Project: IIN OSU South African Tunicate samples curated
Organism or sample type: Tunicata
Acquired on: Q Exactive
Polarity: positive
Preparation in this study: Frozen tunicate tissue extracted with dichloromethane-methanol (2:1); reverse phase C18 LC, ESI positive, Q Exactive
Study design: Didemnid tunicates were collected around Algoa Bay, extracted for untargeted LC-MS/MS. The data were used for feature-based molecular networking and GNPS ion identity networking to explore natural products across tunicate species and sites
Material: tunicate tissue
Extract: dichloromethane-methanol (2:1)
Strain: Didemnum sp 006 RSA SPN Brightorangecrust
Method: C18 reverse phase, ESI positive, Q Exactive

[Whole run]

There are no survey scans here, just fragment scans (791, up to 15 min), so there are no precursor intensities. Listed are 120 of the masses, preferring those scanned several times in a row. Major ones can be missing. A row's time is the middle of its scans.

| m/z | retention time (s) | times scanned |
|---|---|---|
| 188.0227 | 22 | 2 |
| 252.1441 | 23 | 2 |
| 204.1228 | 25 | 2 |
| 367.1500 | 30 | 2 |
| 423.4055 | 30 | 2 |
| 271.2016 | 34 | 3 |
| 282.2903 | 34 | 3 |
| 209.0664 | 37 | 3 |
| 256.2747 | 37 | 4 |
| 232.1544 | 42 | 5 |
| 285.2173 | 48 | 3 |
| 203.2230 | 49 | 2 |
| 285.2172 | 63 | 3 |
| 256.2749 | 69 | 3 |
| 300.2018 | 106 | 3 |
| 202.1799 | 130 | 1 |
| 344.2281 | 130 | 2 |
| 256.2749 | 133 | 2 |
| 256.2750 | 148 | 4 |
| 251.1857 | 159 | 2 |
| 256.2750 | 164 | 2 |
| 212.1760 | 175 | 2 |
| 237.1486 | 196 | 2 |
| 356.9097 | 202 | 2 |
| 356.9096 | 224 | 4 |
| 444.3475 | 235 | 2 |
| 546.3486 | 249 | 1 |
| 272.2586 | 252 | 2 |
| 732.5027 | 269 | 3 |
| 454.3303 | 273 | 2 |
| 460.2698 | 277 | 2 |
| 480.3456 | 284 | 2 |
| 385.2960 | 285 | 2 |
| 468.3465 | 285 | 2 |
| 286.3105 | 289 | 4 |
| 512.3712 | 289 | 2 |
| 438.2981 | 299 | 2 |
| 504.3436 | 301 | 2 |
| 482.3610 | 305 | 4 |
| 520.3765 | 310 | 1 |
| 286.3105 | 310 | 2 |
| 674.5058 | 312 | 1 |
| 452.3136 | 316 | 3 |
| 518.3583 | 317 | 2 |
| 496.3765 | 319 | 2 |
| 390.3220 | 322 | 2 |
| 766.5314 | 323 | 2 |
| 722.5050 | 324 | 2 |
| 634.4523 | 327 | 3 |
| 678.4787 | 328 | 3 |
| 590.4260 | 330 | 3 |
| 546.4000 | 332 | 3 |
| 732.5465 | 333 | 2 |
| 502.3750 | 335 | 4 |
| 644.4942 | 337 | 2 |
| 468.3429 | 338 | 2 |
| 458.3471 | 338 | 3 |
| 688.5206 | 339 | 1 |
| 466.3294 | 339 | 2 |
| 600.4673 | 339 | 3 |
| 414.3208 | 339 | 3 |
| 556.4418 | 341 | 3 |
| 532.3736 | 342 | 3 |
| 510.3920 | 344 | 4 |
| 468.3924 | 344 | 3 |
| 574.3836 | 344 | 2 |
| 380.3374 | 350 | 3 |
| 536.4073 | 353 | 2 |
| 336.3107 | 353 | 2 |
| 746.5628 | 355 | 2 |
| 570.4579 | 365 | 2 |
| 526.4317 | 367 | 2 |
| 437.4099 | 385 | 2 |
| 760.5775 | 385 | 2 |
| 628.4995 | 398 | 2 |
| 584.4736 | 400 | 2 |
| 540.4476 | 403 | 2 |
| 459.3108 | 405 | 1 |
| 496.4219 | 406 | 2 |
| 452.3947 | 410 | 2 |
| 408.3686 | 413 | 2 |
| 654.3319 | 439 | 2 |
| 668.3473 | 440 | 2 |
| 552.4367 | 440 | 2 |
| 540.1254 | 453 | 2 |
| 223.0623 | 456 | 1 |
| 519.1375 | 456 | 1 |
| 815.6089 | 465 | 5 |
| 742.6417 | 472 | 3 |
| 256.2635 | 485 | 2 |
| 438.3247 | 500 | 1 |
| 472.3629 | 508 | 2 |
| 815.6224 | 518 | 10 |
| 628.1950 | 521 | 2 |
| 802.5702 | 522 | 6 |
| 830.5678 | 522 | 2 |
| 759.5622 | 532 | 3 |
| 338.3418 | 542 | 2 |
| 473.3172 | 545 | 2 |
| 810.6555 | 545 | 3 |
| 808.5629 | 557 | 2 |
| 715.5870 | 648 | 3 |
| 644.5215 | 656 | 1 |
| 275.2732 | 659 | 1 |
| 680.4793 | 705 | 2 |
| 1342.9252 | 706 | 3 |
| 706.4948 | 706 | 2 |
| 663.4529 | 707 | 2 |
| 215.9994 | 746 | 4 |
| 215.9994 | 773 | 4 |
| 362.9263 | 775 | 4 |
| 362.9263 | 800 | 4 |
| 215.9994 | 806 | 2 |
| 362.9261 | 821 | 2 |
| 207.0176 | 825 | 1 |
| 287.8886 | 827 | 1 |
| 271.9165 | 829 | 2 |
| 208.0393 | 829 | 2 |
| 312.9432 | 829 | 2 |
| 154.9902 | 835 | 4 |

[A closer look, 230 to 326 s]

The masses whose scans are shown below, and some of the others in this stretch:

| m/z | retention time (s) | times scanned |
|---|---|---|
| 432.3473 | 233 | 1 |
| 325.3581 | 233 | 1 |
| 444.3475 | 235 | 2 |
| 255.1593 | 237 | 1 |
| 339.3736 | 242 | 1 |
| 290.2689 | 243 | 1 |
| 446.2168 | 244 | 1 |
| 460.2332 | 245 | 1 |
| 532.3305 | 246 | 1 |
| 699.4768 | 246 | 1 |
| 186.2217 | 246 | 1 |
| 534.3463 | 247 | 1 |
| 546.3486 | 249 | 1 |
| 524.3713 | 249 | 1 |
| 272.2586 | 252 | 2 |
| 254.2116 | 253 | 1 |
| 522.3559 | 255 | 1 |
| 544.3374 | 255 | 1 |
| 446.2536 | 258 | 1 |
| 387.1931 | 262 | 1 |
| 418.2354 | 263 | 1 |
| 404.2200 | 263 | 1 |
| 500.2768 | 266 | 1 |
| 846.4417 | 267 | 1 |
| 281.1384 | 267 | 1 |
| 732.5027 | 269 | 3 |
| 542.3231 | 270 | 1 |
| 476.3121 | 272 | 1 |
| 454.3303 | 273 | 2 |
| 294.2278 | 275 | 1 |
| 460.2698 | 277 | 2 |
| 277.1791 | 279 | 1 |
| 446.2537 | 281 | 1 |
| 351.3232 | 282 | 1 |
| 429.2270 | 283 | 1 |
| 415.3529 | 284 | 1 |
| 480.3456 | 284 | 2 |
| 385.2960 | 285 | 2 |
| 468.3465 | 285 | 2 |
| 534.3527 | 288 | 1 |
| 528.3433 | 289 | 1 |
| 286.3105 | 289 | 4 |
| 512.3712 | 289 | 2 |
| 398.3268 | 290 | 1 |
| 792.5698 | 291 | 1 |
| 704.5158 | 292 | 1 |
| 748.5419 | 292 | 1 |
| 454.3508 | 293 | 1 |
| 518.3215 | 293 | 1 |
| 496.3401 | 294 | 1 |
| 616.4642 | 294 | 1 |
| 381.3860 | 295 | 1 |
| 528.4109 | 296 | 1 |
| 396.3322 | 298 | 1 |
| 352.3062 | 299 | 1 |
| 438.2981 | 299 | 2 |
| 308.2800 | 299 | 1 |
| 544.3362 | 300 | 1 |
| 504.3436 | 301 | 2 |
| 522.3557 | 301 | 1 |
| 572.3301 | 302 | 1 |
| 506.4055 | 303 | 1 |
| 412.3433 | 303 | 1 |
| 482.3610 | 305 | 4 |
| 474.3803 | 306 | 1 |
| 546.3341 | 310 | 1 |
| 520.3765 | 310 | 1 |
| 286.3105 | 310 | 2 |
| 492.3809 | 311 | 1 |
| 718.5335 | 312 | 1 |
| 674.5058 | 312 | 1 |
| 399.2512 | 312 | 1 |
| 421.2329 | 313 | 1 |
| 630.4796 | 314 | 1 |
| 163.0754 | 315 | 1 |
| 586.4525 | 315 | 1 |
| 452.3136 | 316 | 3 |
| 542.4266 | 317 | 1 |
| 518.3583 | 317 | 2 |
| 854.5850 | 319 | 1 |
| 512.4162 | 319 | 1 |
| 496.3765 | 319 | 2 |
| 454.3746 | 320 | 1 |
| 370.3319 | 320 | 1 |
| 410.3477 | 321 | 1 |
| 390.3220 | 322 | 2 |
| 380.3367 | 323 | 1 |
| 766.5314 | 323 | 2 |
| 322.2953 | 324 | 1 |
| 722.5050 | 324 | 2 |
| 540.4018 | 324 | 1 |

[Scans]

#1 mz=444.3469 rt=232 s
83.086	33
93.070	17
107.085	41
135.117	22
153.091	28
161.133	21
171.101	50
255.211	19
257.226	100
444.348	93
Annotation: Best ion formula, uncertain: C28H46NO3+. Confidence 0.78.
Fragment ions:
  83.086 C6H11+
  93.070 C7H9+
  107.085 C8H11+
  135.117 C10H15+
  153.091 C9H13O2+
  161.133 C12H17+
  171.101 C9H15O3+
  255.211 C19H27+
  257.226 C19H29+
  444.348 precursor

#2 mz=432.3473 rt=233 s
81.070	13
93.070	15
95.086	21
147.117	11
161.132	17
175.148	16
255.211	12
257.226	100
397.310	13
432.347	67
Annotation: Composition C27H46NO3+; not identified further. Confidence 0.99.
Fragment ions:
  81.070 C6H9+
  93.070 C7H9+
  95.086 C7H11+
  147.117 C11H15+
  161.132 C12H17+
  175.148 C13H19+
  255.211 C19H27+
  257.226 C19H29+
  397.310 C27H41O2+
  432.347 precursor

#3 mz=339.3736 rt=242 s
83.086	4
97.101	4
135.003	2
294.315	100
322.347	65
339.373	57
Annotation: Likely formula C22H46N2 ([M+H]+, ion C22H47N2+). Confidence 0.98. Class: Organonitrogen compounds.
Ranked candidates for C22H46N2 [M+H]+:
  CCCCCCCCC=CCCCCCCCCCNCCCN (in silico) 0.13
  not listed 0.87
Fragment ions:
  83.086 C6H11+
  97.101 C7H13+
  294.315 C20H40N+
  322.347 C22H44N+
  339.373 precursor

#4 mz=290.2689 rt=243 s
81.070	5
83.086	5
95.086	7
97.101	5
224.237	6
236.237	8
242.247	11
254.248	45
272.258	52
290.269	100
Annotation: Likely formula C16H35NO3 ([M+H]+, ion C16H36NO3+). Confidence 0.97.
Fragment ions:
  81.070 C6H9+
  83.086 C6H11+
  95.086 C7H11+
  97.101 C7H13+
  224.237 C15H30N+
  236.237 C16H30N+
  242.247 C15H32NO+
  254.248 C16H32NO+
  272.258 C16H34NO2+
  290.269 precursor

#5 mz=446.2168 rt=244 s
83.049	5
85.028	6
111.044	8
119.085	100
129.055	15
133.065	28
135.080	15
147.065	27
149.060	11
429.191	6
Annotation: C23H29N5NaO3+ fits the precursor's mass; [M+Na]+ of C23H29N5O3. Structure not assigned.
Fragment ions:
  83.049 C5H7O+
  85.028 C4H5O2+
  111.044 C6H7O2+
  119.085 C9H11+
  129.055 C6H9O3+
  133.065 C9H9O+
  135.080 C9H11O+
  147.065 C5H8N4Na+
  149.060 C9H9O2+
  429.191 C23H26N4NaO3+

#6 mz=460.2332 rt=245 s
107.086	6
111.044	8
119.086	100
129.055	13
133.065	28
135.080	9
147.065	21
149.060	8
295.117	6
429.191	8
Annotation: Best ion formula, uncertain: C25H34NO7+. Confidence 0.77.
Fragment ions:
  107.086 C8H11+
  111.044 C6H7O2+
  119.086 C9H11+
  129.055 C6H9O3+
  133.065 C9H9O+
  135.080 C9H11O+
  147.065 C6H11O4+
  149.060 C9H9O2+
  295.117 C15H19O6+
  429.191 C24H29O7+

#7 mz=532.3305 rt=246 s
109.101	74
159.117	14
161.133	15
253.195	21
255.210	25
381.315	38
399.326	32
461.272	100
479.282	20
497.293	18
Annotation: Likely formula C27H46O7S ([M+NH4]+, ion C27H50NO7S+). Confidence 0.98. Class: Steroids and steroid derivatives.
Fragment ions:
  109.101 C8H13+
  159.117 C12H15+
  161.133 C12H17+
  253.195 C19H25+
  255.210 C19H27+
  461.272 C27H41O4S+
  479.282 C27H43O5S+
  497.293 C27H45O6S+

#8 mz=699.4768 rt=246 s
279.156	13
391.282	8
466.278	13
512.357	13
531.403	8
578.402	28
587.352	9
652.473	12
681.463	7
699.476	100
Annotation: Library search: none. No formula scored well.

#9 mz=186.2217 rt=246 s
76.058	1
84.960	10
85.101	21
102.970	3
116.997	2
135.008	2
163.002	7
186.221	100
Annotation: Composition C12H28N+; not identified further. Confidence 0.99. Class: Organonitrogen compounds.
Fragment ions:
  85.101 C6H13+
  186.221 precursor

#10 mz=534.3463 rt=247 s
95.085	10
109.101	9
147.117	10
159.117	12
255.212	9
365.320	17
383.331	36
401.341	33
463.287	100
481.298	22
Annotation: Likely formula C27H48O7S ([M+NH4]+, ion C27H52NO7S+). Confidence 0.98. Class: Steroids and steroid derivatives.
Ranked candidates for C27H48O7S [M+NH4]+:
  CC(CCCC(C)C1CCC2C3C(O)CC4CC(O)CCC4(C)C3CC(O)C12C)COS(=O)(=O)O (in silico) 0.13
  not listed 0.87
Fragment ions:
  95.085 C7H11+
  109.101 C8H13+
  147.117 C11H15+
  159.117 C12H15+
  255.212 C19H27+
  463.287 C27H43O4S+
  481.298 C27H45O5S+

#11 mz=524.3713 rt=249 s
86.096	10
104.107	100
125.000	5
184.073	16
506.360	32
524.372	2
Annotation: Composition C26H55NO7P+; not identified further. Confidence 1.00. Class: Glycerophospholipids.
Fragment ions:
  86.096 C5H12N+
  104.107 C5H14NO+
  125.000 C2H6O4P+
  184.073 C5H15NO4P+
  506.360 C26H53NO6P+
  524.372 precursor

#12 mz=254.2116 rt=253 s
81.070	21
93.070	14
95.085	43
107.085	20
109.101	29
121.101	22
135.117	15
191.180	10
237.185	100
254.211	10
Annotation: Composition C15H28NO2+; not identified further. Confidence 0.97.
Fragment ions:
  81.070 C6H9+
  93.070 C7H9+
  95.085 C7H11+
  107.085 C8H11+
  109.101 C8H13+
  121.101 C9H13+
  135.117 C10H15+
  191.180 C14H23+
  237.185 C15H25O2+
  254.211 precursor

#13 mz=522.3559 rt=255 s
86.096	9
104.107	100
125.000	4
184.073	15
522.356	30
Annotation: Composition C26H53NO7P+; not identified further. Confidence 1.00. Class: Glycerophospholipids.
Fragment ions:
  86.096 C5H12N+
  104.107 C5H14NO+
  184.073 C5H15NO4P+
  522.356 precursor

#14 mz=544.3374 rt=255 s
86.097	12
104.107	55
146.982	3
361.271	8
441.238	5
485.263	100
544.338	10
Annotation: [M+Na]+ of LPC 18:1, C26H52NO7P; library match, given at the level the spectrum supports. (lysophosphatidylcholine).
Fragment ions:
  86.097 C5H12N+
  104.107 C5H14NO+
  146.982 C2H5NaO4P+
  441.238 C21H39NaO6P+
  485.263 C23H43NaO7P+
  544.338 precursor

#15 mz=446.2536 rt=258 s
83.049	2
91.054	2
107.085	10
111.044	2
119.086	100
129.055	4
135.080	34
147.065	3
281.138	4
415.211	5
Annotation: Likely formula C25H32O6 ([M+NH4]+, ion C25H36NO6+). Confidence 0.90.
Ranked candidates for C25H32O6 [M+NH4]+:
  Cc1ccc(C2OC(C(O)CO)C3OC(c4ccc(C)c(C)c4)OC(C)C3O2)cc1C 0.13
  Cc1ccc(C2OC3COC(c4ccc(C(C)C)cc4)OC3C(C(O)CO)O2)cc1C 0.09
  Cc1ccc(C2OCC3OC(c4ccc(C(C)C)cc4)OC(C(O)CO)C3O2)cc1C 0.05
  not listed 0.73
Fragment ions:
  107.085 C8H11+
  119.086 C9H11+
  135.080 C9H11O+
  415.211 C24H31O6+

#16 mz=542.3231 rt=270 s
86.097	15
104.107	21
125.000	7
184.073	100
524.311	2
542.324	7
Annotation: [M+H]+ of LPC 20:5, C28H48NO7P (rule-based lipid annotation).
Fragment ions:
  86.097 C5H12N+
  104.107 C5H14NO+
  125.000 C2H6O4P+
  184.073 C5H15NO4P+
  542.324 precursor

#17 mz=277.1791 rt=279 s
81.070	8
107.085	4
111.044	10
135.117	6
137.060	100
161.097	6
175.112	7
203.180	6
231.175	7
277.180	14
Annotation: Composition C17H25O3+; not identified further. Confidence 1.00.
Fragment ions:
  81.070 C6H9+
  107.085 C8H11+
  111.044 C6H7O2+
  135.117 C10H15+
  137.060 C8H9O2+
  161.097 C11H13O+
  175.112 C12H15O+
  203.180 C15H23+
  231.175 C16H23O+
  277.180 precursor

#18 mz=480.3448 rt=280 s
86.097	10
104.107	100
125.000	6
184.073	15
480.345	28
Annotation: Composition C24H51NO6P+; not identified further. Confidence 1.00. Class: Glycerophospholipids.
Fragment ions:
  86.097 C5H12N+
  104.107 C5H14NO+
  125.000 C2H6O4P+
  184.073 C5H15NO4P+
  480.345 precursor

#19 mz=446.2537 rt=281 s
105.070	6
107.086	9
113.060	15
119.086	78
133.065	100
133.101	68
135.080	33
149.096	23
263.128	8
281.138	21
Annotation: Likely formula C25H32O6 ([M+NH4]+, ion C25H36NO6+). Confidence 0.96.
Ranked candidates for C25H32O6 [M+NH4]+:
  Cc1ccc(C2OC3COC(c4ccc(C(C)C)cc4)OC3C(C(O)CO)O2)cc1C 0.19
  Cc1ccc(C2OCC3OC(c4ccc(C(C)C)cc4)OC(C(O)CO)C3O2)cc1C 0.10
  Cc1ccc(C2OC(C(O)CO)C3OC(c4ccc(C)c(C)c4)OC(C)C3O2)cc1C 0.05
  not listed 0.66
Fragment ions:
  105.070 C8H9+
  107.086 C8H11+
  113.060 C6H9O2+
  119.086 C9H11+
  133.065 C9H9O+
  133.101 C10H13+
  135.080 C9H11O+
  149.096 C10H13O+
  263.128 C15H19O4+
  281.138 C15H21O5+

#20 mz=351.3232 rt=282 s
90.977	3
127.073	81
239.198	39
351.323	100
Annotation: Likely formula C19H38N6 ([M+H]+, ion C19H39N6+). Confidence 0.84. Class: Triazines.
Ranked candidates for C19H38N6 [M+H]+:
  CC(C)(C)CC(C)(C)Nc1nc(N)nc(NC(C)(C)CC(C)(C)C)n1 (in silico) 0.16
  2-N,4-N-bis(2-ethylhexyl)-1,3,5-triazine-2,4,6-triamine, CCCCC(CC)CNc1nc(N)nc(NCC(CC)CCCC)n1 0.03
  not listed 0.81
Fragment ions:
  239.198 C11H23N6+
  351.323 precursor

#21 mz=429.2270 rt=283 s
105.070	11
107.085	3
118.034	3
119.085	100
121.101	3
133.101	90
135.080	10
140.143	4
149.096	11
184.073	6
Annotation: Elutes with scan 19, and together they fit one molecule, C25H32O6, as [M+NH4]+ there and [M+H]+ here. That would make the ion C25H33O6+.
Fragment ions:
  105.070 C8H9+
  119.085 C9H11+
  133.101 C10H13+
  135.080 C9H11O+
  149.096 C10H13O+

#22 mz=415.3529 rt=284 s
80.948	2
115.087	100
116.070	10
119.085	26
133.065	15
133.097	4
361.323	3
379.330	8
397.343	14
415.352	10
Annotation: Likely formula C23H46N2O4 ([M+H]+, ion C23H47N2O4+). Confidence 0.96. Class: Carboxylic acids and derivatives.
Ranked candidates for C23H46N2O4 [M+H]+:
  3-hydroxyoctadecanoyl ornithine, CCCCCCCCCCCCCCCC(O)CC(=O)NC(CCCN)C(=O)O 0.20
  not listed 0.80
Fragment ions:
  115.087 C5H11N2O+
  116.070 C5H10NO2+
  119.085 C9H11+
  133.065 C9H9O+
  397.343 C23H45N2O3+
  415.352 precursor

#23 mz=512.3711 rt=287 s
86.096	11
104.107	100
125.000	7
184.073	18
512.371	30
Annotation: Composition C25H55NO7P+; not identified further. Confidence 0.99. Class: Glycerophospholipids.
Fragment ions:
  86.096 C5H12N+
  104.107 C5H14NO+
  125.000 C2H6O4P+
  184.073 C5H15NO4P+
  512.371 precursor

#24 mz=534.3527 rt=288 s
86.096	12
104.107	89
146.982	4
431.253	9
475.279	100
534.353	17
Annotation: Likely formula C25H54NO7P ([M+Na]+, ion C25H54NNaO7P+). Confidence 0.99. Class: Glycerophospholipids.
Fragment ions:
  86.096 C5H12N+
  104.107 C5H14NO+
  431.253 C20H41NaO6P+
  475.279 C22H45NaO7P+
  534.353 precursor

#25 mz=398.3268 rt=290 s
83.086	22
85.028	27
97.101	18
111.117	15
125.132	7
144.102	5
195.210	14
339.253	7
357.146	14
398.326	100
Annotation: [M+H]+ of CAR 16:1, C23H43NO4 (rule-based lipid annotation).
Fragment ions:
  83.086 C6H11+
  85.028 C4H5O2+
  97.101 C7H13+
  111.117 C8H15+
  125.132 C9H17+
  144.102 C7H14NO2+
  195.210 C14H27+
  339.253 C20H35O4+
  398.326 precursor

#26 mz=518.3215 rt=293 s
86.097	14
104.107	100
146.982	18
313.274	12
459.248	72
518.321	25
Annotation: C24H50NO7P, seen as [M+Na]+: LPC 16:0. (lysophosphatidylcholine).
Fragment ions:
  86.097 C5H12N+
  104.107 C5H14NO+
  146.982 C2H5NaO4P+
  313.274 C19H37O3+
  459.248 C21H41NaO7P+
  518.321 precursor

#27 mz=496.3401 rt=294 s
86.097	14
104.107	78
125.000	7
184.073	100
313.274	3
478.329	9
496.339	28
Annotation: Appears at about the same time as scan 26, and together they fit one molecule, C24H50NO7P, as [M+Na]+ there and [M+H]+ here. Level 3: LPC 16:0 | C24H50NO7P | [M+H]+.
Fragment ions:
  86.097 C5H12N+
  104.107 C5H14NO+
  125.000 C2H6O4P+
  184.073 C5H15NO4P+
  478.329 C24H49NO6P+
  496.339 precursor

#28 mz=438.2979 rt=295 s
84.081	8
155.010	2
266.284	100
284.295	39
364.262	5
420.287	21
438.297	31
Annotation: C21H44NO6P, seen as [M+H]+: LPE O-16:1. Compound class: ether lysophosphatidylethanolamine.
Fragment ions:
  84.081 C5H10N+
  155.010 C3H8O5P+
  266.284 C18H36N+
  284.295 C18H38NO+
  364.262 C18H39NO4P+
  420.287 C21H43NO5P+
  438.297 precursor

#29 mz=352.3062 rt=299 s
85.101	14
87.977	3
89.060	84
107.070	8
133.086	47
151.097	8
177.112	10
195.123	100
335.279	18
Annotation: Likely formula C18H38O5 ([M+NH4]+, ion C18H42NO5+). Confidence 0.98. Class: Organooxygen compounds.
Ranked candidates for C18H38O5 [M+NH4]+:
  2-[2-[2-(2-decoxyethoxy)ethoxy]ethoxy]ethanol, CCCCCCCCCCOCCOCCOCCOCCO 0.37
  2-[2-[2-[2-(8-methylnonoxy)ethoxy]ethoxy]ethoxy]ethanol, CC(C)CCCCCCCOCCOCCOCCOCCO 0.05
  not listed 0.58
Fragment ions:
  85.101 C6H13+
  107.070 C4H11O3+
  151.097 C6H15O4+
  195.123 C8H19O5+
  335.279 C18H39O5+

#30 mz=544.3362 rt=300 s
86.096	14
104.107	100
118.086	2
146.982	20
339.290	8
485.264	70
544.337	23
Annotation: LPC 18:1, C26H52NO7P, [M+Na]+ (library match). Class: lysophosphatidylcholine.
Fragment ions:
  86.096 C5H12N+
  104.107 C5H14NO+
  146.982 C2H5NaO4P+
  339.290 C21H39O3+
  485.264 C23H43NaO7P+
  544.337 precursor

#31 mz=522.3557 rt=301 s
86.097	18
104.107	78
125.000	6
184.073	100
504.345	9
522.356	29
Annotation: Elutes with scan 30, and together they fit one molecule, C26H52NO7P, as [M+Na]+ there and [M+H]+ here. lysophosphatidylcholine; LPC 18:1; C26H52NO7P; [M+H]+.
Fragment ions:
  86.097 C5H12N+
  104.107 C5H14NO+
  125.000 C2H6O4P+
  184.073 C5H15NO4P+
  504.345 C26H51NO6P+
  522.356 precursor

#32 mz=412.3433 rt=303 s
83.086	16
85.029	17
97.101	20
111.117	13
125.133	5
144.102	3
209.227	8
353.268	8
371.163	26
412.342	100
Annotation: [M+H]+ of CAR 17:1, C24H45NO4 (rule-based lipid annotation).
Fragment ions:
  83.086 C6H11+
  85.029 C4H5O2+
  97.101 C7H13+
  111.117 C8H15+
  125.133 C9H17+
  144.102 C7H14NO2+
  209.227 C15H29+
  353.268 C21H37O4+
  412.342 precursor

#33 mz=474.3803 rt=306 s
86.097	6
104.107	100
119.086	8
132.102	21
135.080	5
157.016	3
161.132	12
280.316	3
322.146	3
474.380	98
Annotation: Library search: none. Tentative formulas, best first: C26H52NO6+ 0.56. If C26H52NO6+: assigned product ions: 161.132 C12H17+, 135.080 C9H11O+, 132.102 C6H14NO2+, 119.086 C9H11+, 104.107 C5H14NO+, 86.097 C5H12N+.

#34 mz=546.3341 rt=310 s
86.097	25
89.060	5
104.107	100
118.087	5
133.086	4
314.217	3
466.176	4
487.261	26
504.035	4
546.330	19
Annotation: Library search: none. No formula scored well. Losses from the precursor: C3H9N to 487.261. Fragments with one fitting formula: 104.107 C5H14NO+, 89.060 C4H9O2+, 86.097 C5H12N+.

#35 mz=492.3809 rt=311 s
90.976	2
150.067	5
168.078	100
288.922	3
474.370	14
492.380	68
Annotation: Composition C26H55NO5P+; not identified further. Confidence 0.99.
Fragment ions:
  168.078 C5H15NO3P+
  474.370 C26H53NO4P+
  492.380 precursor

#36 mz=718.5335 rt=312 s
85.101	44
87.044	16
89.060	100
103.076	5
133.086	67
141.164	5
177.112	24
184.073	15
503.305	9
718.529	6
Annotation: Tentatively CCCCCCCCCCCOCCOCCOCCOCCOCCOCCOCCOCCOCCOCCOCCOCCO or a related isomer (C35H72O13, [M+NH4]+). Confidence 0.52. Class: Organooxygen compounds.
Fragment ions:
  85.101 C6H13+
  87.044 C4H7O2+
  89.060 C4H9O2+
  103.076 C5H11O2+
  133.086 C6H13O3+
  141.164 C10H21+
  177.112 C8H17O4+
  503.305 C22H47O12+
  718.529 precursor

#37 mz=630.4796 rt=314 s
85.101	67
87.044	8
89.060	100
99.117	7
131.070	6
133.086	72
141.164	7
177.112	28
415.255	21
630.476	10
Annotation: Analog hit: Polidocanol | CCCCCCCCCCCCOCCOCCOCCOCCOCCOCCOCCOCCOCCO | [M+NH4]+ | delta +30.0106 | +CH2O. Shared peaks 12, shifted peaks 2. So [M+NH4]+ of C31H64O11. The formula is firmer than the structure.
Fragment ions:
  85.101 C6H13+
  87.044 C4H7O2+
  89.060 C4H9O2+
  99.117 C7H15+
  131.070 C6H11O3+
  133.086 C6H13O3+
  177.112 C8H17O4+
  415.255 C18H39O10+
  630.476 precursor

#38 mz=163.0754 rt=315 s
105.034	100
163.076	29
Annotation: Likely formula C10H10O2 ([M+H]+, ion C10H11O2+). Confidence 0.95.
Ranked candidates for C10H10O2 [M+H]+:
  Allyl benzoate, C=CCOC(=O)c1ccccc1 0.37
  Benzoylacetone, CC(=O)CC(=O)c1ccccc1 0.24
  1-(7-methoxycyclohepta-1,3,4,6-tetraen-1-yl)ethanone, COC1=CC=C=CC=C1C(C)=O 0.14
  not listed 0.25
Fragment ions:
  105.034 C7H5O+
  163.076 precursor

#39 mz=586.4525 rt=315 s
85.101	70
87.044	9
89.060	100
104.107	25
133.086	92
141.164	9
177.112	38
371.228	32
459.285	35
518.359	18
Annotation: Composition C29H64NO10+; not identified further. Confidence 1.00. Class: Organooxygen compounds.
Fragment ions:
  85.101 C6H13+
  87.044 C4H7O2+
  89.060 C4H9O2+
  133.086 C6H13O3+
  141.164 C10H21+
  177.112 C8H17O4+
  371.228 C16H35O9+

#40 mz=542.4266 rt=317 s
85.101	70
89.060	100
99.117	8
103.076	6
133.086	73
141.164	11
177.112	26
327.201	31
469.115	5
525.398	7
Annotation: Likely formula C27H56O9 ([M+NH4]+, ion C27H60NO9+). Confidence 0.95. Class: Organooxygen compounds.
Fragment ions:
  85.101 C6H13+
  89.060 C4H9O2+
  99.117 C7H15+
  103.076 C5H11O2+
  133.086 C6H13O3+
  141.164 C10H21+
  177.112 C8H17O4+
  327.201 C14H31O8+
  525.398 C27H57O9+

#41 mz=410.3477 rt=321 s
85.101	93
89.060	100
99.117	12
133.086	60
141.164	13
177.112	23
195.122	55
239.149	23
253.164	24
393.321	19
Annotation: Likely formula C21H44O6 ([M+NH4]+, ion C21H48NO6+). Confidence 0.99. Class: Organooxygen compounds.
Ranked candidates for C21H44O6 [M+NH4]+:
  2-[2-[2-[2-(2-undecoxyethoxy)ethoxy]ethoxy]ethoxy]ethanol, CCCCCCCCCCCOCCOCCOCCOCCOCCO 0.11
  CCCCCCCCCCOCC(C)OCCOCCOCCOCCO (in silico) 0.06
  CCCCCCCCCCOCCCOCCOCCOCCOCCO (in silico) 0.05
  not listed 0.78
Fragment ions:
  85.101 C6H13+
  99.117 C7H15+
  141.164 C10H21+
  195.122 C8H19O5+
  239.149 C10H23O6+
  253.164 C11H25O6+
  393.321 C21H45O6+

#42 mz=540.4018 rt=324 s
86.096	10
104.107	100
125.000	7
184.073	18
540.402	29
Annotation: Composition C27H59NO7P+; not identified further. Confidence 1.00. Class: Glycerophospholipids.
Fragment ions:
  86.096 C5H12N+
  104.107 C5H14NO+
  125.000 C2H6O4P+
  184.073 C5H15NO4P+
  540.402 precursor

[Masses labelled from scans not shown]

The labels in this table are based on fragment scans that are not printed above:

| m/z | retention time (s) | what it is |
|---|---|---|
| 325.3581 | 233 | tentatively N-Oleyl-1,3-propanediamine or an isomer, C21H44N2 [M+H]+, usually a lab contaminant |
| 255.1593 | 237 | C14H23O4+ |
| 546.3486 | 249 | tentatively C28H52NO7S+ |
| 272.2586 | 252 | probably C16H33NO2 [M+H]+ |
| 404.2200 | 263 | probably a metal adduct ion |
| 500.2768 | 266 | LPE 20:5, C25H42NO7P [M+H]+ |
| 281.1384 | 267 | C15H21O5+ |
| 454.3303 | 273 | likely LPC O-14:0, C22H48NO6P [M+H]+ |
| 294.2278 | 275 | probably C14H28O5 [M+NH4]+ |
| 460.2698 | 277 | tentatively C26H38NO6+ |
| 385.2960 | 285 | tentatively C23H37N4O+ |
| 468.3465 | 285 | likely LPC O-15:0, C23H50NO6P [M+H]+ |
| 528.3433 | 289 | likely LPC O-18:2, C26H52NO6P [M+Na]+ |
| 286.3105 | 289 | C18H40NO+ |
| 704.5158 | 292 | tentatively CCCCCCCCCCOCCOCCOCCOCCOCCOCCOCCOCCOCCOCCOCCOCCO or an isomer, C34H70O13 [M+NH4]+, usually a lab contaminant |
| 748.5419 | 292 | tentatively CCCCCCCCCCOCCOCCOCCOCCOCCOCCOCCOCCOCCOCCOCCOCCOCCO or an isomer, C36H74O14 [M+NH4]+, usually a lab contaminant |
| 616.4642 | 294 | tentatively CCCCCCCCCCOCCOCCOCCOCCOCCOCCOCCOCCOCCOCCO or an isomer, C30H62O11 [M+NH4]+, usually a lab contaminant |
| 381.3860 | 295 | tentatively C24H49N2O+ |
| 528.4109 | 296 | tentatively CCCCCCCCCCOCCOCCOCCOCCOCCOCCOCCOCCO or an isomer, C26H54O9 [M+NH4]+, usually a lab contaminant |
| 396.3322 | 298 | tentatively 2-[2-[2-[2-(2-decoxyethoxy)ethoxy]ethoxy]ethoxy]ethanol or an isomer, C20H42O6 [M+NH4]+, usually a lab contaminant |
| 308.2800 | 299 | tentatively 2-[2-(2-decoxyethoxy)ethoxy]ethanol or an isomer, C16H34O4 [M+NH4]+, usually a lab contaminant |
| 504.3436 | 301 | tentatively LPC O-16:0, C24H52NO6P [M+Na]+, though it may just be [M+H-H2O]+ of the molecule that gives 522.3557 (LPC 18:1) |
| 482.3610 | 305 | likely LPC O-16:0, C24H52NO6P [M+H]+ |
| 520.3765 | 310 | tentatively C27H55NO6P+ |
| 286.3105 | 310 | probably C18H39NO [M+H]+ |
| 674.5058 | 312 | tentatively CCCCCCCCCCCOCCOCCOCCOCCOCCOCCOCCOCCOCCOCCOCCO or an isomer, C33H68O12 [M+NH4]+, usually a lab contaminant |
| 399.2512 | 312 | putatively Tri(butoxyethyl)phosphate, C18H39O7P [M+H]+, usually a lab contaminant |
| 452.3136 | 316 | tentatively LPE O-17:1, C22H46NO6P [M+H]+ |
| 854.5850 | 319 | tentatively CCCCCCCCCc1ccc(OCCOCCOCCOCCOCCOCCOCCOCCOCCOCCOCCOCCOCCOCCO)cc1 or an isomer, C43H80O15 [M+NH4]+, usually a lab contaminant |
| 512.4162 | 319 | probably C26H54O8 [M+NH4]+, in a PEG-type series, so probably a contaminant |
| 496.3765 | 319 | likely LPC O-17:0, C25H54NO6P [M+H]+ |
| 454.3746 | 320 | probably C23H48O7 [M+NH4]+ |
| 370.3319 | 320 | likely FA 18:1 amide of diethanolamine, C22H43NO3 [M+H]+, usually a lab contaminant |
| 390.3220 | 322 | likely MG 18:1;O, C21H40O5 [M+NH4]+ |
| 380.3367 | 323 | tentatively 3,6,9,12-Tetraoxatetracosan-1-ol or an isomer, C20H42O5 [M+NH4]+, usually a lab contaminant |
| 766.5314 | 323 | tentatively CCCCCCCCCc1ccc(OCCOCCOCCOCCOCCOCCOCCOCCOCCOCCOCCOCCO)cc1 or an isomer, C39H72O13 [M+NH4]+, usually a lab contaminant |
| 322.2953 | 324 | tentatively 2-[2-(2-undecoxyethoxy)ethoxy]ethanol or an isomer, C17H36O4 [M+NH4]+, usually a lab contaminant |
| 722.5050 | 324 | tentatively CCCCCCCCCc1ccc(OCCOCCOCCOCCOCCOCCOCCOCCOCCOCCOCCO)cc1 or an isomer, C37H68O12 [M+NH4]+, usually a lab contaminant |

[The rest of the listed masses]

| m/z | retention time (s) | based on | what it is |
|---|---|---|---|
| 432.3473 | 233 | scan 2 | C27H46NO3+ |
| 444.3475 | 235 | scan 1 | tentatively C28H46NO3+ |
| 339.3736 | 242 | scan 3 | probably C22H46N2 [M+H]+ |
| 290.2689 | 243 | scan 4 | probably C16H35NO3 [M+H]+ |
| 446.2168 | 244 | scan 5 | probably C23H29N5O3 [M+Na]+ |
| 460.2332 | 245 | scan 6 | tentatively C25H34NO7+ |
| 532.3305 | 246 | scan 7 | probably C27H46O7S [M+NH4]+ |
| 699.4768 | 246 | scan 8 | unknown |
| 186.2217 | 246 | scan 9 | C12H28N+ |
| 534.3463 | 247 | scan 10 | probably C27H48O7S [M+NH4]+ |
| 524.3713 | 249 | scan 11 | C26H55NO7P+ |
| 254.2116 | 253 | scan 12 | C15H28NO2+ |
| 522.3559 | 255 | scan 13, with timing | probably [M+H]+ of the molecule that gives 544.3374 (putatively LPC 18:1) |
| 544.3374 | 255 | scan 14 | putatively LPC 18:1, C26H52NO7P [M+Na]+ |
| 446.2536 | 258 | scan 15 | probably C25H32O6 [M+NH4]+ |
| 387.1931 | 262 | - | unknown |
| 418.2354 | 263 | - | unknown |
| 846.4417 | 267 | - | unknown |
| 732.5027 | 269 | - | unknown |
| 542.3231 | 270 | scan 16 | LPC 20:5, C28H48NO7P [M+H]+ |
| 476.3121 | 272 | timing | probably [M+Na]+ of the molecule that gives 454.3303 (likely LPC O-14:0) |
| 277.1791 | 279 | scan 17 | C17H25O3+ |
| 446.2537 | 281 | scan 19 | probably C25H32O6 [M+NH4]+ |
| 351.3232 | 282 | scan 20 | probably C19H38N6 [M+H]+ |
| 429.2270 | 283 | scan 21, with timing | probably [M+H]+ of the molecule that gives 446.2537 (C25H32O6) |
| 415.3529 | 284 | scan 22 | probably C23H46N2O4 [M+H]+ |
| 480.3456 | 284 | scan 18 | C24H51NO6P+ |
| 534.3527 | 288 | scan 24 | probably C25H54NO7P [M+Na]+ |
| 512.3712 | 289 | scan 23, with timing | probably [M+H]+ of the molecule that gives 534.3527 (C25H54NO7P) |
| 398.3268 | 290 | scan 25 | CAR 16:1, C23H43NO4 [M+H]+ |
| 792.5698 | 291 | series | probably an ethoxylated polymer, one of a series 44.026 Da apart in neutral mass |
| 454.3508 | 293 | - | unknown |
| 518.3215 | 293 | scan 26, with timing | probably [M+Na]+ of the molecule that gives 496.3401 (LPC 16:0) |
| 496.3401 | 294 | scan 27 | LPC 16:0, C24H50NO7P [M+H]+ |
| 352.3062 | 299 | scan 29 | probably C18H38O5 [M+NH4]+ |
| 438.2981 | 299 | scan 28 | putatively LPE O-16:1, C21H44NO6P [M+H]+ |
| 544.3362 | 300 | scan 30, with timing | probably [M+Na]+ of the molecule that gives 522.3557 (LPC 18:1) |
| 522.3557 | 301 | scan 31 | LPC 18:1, C26H52NO7P [M+H]+ |
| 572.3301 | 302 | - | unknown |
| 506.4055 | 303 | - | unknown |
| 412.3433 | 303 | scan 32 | CAR 17:1, C24H45NO4 [M+H]+ |
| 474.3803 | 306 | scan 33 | unknown |
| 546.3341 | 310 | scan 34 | unknown |
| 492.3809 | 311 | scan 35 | C26H55NO5P+ |
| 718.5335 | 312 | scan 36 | tentatively CCCCCCCCCCCOCCOCCOCCOCCOCCOCCOCCOCCOCCOCCOCCOCCO or an isomer, C35H72O13 [M+NH4]+, usually a lab contaminant |
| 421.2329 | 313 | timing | probably [M+Na]+ of the molecule that gives 399.2512 (putatively Tri(butoxyethyl)phosphate), usually a lab contaminant |
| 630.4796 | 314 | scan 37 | probably C31H64O11 [M+NH4]+, in a PEG-type series, so probably a contaminant |
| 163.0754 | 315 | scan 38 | probably C10H10O2 [M+H]+ |
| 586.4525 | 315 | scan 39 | C29H64NO10+, in a PEG-type series, so probably a contaminant |
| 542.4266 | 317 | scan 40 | probably C27H56O9 [M+NH4]+, in a PEG-type series, so probably a contaminant |
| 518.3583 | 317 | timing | probably [M+Na]+ of the molecule that gives 496.3765 (likely LPC O-17:0) |
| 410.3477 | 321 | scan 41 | probably C21H44O6 [M+NH4]+ |
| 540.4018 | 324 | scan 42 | C27H59NO7P+ |

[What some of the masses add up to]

- At 255 s, 2 masses probably come from one molecule, putatively LPC 18:1 (C26H52NO7P): 544.3374 [M+Na]+ and 522.3559 [M+H]+.
- At 273 s, 2 masses probably come from one molecule, likely LPC O-14:0 (C22H48NO6P): 454.3303 [M+H]+ and 476.3121 [M+Na]+.
- At 281 s, 2 masses probably come from one molecule, C25H32O6: 446.2537 [M+NH4]+ and 429.2270 [M+H]+.
- At 288 s, 2 masses probably come from one molecule, C25H54NO7P: 534.3527 [M+Na]+ and 512.3712 [M+H]+.
- At 294 s, 2 masses probably come from one molecule, LPC 16:0 (C24H50NO7P): 496.3401 [M+H]+ and 518.3215 [M+Na]+.
- At 301 s, 2 masses probably come from one molecule, LPC 18:1 (C26H52NO7P): 522.3557 [M+H]+ and 544.3362 [M+Na]+.
- At 312 s, 2 masses probably come from one molecule, putatively Tri(butoxyethyl)phosphate (C18H39O7P), usually a lab contaminant: 399.2512 [M+H]+ and 421.2329 [M+Na]+.
- At 319 s, 2 masses probably come from one molecule, likely LPC O-17:0 (C25H54NO6P): 496.3765 [M+H]+ and 518.3583 [M+Na]+.